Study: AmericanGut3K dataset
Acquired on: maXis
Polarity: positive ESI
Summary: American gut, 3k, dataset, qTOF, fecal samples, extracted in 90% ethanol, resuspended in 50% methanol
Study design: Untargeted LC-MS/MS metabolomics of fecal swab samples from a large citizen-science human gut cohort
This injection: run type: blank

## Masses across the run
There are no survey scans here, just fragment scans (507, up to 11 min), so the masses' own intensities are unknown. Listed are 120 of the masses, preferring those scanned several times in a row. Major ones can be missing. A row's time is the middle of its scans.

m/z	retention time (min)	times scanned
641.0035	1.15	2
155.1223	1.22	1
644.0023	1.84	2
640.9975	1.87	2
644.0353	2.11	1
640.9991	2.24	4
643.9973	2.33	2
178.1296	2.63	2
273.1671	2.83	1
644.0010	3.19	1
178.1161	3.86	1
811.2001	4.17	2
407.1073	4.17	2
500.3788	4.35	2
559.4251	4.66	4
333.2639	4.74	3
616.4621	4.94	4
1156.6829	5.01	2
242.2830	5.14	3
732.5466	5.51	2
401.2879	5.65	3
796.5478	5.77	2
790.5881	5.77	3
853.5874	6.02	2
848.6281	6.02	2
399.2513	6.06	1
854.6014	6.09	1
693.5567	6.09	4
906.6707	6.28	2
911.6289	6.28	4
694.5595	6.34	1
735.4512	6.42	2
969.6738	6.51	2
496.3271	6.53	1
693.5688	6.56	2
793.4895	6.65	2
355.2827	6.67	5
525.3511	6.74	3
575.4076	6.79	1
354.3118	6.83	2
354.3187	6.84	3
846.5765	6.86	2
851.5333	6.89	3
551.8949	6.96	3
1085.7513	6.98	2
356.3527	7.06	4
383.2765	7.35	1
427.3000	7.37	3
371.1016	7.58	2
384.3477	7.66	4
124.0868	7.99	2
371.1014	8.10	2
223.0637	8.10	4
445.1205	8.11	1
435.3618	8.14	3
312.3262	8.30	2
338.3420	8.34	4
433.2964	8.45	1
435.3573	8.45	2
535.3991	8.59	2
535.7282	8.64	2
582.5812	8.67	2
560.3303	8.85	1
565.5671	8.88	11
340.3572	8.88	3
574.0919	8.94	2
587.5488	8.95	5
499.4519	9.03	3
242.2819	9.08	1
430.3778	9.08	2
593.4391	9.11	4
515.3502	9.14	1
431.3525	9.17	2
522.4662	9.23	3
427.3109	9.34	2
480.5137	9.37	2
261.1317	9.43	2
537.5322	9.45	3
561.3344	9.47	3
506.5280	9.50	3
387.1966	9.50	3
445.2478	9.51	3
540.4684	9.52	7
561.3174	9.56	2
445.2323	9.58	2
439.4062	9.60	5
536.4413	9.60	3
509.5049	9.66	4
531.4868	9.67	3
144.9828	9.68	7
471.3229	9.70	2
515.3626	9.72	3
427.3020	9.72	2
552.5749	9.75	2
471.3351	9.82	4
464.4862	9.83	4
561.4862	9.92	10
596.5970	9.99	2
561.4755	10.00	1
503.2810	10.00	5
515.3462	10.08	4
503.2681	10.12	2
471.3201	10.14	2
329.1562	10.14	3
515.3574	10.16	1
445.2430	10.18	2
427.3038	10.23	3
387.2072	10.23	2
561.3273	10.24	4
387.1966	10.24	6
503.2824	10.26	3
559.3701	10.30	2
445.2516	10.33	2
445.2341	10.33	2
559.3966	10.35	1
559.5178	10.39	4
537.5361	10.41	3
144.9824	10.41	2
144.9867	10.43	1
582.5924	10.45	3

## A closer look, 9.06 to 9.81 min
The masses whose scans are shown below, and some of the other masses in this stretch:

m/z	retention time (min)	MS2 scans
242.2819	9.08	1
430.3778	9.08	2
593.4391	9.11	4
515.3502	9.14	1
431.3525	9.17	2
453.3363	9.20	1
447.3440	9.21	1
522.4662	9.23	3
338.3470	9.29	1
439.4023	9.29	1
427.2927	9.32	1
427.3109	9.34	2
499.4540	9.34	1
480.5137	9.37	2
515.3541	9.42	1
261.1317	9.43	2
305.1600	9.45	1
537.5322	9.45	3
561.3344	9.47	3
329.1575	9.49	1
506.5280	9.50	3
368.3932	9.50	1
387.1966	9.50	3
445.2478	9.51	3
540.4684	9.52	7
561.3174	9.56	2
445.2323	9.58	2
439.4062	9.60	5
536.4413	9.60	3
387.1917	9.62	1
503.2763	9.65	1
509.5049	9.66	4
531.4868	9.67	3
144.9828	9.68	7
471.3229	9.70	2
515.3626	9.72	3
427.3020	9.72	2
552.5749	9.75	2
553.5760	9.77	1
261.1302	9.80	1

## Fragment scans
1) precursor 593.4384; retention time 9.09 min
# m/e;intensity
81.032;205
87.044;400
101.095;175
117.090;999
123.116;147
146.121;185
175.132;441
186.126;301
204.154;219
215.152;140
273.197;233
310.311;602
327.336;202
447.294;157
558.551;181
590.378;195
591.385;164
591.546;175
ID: By mass alone: 123.116 C9H15+, 87.044 C4H7O2+. No confident formula. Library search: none.

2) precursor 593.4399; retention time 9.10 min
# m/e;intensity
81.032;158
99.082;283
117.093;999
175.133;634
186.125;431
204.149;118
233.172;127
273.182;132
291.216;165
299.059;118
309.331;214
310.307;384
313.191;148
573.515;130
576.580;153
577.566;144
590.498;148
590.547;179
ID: No confident formula. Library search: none.

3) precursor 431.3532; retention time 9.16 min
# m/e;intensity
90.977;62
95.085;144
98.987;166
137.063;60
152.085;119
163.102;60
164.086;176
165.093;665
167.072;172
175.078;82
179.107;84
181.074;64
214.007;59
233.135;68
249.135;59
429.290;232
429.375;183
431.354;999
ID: Best ion formula, uncertain: C28H47O3+. This scan alone may not settle the call.

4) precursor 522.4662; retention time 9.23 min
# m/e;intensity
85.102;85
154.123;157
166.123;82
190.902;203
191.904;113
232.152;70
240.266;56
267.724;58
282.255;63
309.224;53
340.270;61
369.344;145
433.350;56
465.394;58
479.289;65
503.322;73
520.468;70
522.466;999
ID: By mass alone: 166.123 C10H16NO+, 154.123 C9H16NO+. No confident formula. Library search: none.

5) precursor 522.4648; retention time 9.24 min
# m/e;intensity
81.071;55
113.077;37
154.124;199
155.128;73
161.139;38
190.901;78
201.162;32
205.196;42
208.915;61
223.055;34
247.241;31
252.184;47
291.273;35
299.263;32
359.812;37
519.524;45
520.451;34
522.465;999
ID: By mass alone: 161.139 C6H17N4O+. No confident formula. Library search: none.

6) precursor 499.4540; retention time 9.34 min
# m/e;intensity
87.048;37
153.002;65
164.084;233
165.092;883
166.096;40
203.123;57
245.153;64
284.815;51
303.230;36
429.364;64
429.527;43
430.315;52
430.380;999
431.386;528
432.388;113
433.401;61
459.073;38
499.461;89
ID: By mass alone: 165.092 C10H13O2+. Ranked ion formulas (unconfirmed): C34H59O2+ 0.28. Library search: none.

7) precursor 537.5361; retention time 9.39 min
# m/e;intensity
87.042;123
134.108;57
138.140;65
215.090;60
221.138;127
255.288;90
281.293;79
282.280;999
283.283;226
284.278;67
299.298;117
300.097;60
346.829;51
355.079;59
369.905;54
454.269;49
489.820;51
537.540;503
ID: Ranked ion formulas (unconfirmed): C34H69N2O2+ 0.16. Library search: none.

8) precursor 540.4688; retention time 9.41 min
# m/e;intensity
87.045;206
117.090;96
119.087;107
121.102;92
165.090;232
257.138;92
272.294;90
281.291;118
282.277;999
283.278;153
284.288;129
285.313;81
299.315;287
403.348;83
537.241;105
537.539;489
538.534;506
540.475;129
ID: By mass alone: 121.102 C9H13+, 87.045 C4H7O2+. No confident formula. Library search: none.

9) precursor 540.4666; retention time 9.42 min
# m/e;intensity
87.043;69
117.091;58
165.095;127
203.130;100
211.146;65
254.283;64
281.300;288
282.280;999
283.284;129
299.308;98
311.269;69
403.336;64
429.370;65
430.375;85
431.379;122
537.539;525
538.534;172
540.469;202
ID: By mass alone: 117.091 C6H13O2+, 87.043 C4H7O2+. No confident formula. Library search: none.

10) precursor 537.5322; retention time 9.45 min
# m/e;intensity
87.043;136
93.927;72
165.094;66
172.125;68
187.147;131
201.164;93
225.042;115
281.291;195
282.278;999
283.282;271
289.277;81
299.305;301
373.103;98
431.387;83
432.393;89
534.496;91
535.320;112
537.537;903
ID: Ion C34H69N2O2+, likely [M+H]+ of C34H68N2O2; structure open. This scan alone may not settle the call. Estimated probability 0.73.
Assigned peaks: 187.147 C14H19+; 201.164 C15H21+; 282.278 C18H36NO+; 299.305 C18H39N2O+; 537.537 C34H69N2O2+ precursor
Ranked candidates for C34H68N2O2 [M+H]+: N-[2-(hexadecanoylamino)ethyl]hexadecanamide, CCCCCCCCCCCCCCCC(=O)NCCNC(=O)CCCCCCCCCCCCCCC: 0.27; 2-hexyl-N-[2-(2-hexyldecanoylamino)ethyl]decanamide, CCCCCCCCC(CCCCCC)C(=O)NCCNC(=O)C(CCCCCC)CCCCCCCC: 0.04; none of these: 0.69

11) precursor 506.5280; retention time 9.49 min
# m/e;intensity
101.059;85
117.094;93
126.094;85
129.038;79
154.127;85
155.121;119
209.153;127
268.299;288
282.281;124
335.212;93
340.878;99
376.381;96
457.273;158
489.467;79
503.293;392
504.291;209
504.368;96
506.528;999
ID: Best ion formula, uncertain: C34H68NO+. This scan alone may not settle the call.

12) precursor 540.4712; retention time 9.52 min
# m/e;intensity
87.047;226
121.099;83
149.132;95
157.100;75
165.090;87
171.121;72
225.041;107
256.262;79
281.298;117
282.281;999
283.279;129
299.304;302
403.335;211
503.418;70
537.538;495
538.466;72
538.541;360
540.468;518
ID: By mass alone: 149.132 C11H17+. No confident formula. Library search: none.

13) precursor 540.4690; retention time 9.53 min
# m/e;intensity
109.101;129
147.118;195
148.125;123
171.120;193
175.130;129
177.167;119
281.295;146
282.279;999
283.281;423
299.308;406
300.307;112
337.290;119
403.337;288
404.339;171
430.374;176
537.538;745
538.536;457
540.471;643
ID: By mass alone: 109.101 C8H13+. No confident formula. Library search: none.

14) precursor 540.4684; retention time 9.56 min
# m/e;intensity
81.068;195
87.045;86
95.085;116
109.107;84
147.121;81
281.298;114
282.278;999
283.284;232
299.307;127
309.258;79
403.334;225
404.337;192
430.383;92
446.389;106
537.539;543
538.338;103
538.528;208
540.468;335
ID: By mass alone: 95.085 C7H11+, 87.045 C4H7O2+. No confident formula. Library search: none.

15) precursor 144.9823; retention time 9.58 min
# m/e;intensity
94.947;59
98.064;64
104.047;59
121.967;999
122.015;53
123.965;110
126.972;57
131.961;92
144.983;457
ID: Reads as inorganic or metal-containing ion. Estimated probability 0.80.

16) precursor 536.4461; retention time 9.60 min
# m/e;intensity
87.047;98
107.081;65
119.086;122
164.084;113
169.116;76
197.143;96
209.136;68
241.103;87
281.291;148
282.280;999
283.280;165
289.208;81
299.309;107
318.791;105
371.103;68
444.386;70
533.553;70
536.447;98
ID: By mass alone: 119.086 C9H11+. No confident formula. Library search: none.

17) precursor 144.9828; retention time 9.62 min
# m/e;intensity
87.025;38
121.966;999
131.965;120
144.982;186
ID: Best ion formula, uncertain: C5H2N2NaS+. Some main peaks are unassigned, so the spectrum may be mixed.

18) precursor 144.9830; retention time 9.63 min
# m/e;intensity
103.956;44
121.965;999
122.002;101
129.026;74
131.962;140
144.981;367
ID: Best ion formula, uncertain: C5H2N2NaS+. Some main peaks are unassigned, so the spectrum may be mixed.

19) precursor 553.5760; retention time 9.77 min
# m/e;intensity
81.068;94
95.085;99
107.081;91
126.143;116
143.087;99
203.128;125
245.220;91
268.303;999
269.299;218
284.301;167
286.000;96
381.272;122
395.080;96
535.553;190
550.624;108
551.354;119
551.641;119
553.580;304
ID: By mass alone: 107.081 C3H11N2O2+, 95.085 C7H11+. No confident formula. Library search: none.

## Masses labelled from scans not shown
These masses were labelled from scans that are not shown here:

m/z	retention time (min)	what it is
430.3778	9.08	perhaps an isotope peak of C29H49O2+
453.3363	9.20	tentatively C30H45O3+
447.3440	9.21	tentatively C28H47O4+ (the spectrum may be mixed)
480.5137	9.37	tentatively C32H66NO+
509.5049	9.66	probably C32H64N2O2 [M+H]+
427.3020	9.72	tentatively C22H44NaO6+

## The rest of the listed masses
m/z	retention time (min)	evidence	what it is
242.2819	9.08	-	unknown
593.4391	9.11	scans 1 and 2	unknown
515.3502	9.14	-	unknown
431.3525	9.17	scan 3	tentatively C28H47O3+
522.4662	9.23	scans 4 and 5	unknown
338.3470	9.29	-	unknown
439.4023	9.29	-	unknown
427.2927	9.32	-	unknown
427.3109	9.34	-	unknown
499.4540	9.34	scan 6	unknown
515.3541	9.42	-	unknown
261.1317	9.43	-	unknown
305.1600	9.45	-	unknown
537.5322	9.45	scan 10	probably C34H68N2O2 [M+H]+
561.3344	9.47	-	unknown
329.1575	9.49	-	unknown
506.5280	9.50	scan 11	tentatively C34H68NO+
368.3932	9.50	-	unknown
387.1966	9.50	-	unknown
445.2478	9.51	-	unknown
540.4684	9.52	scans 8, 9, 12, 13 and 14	unknown
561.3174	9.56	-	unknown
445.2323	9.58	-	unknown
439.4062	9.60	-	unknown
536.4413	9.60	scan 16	unknown
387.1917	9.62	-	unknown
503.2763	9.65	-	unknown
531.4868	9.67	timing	probably [M+Na]+ of the molecule that gives 509.5049 (C32H64N2O2)
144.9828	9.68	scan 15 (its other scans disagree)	probably an inorganic or metal-containing ion
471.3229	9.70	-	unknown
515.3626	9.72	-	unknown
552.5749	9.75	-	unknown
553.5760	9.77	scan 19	unknown
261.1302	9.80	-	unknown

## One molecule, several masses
- At 9.66 min, 2 masses probably come from one molecule, C32H64N2O2: 509.5049 [M+H]+ and 531.4868 [M+Na]+.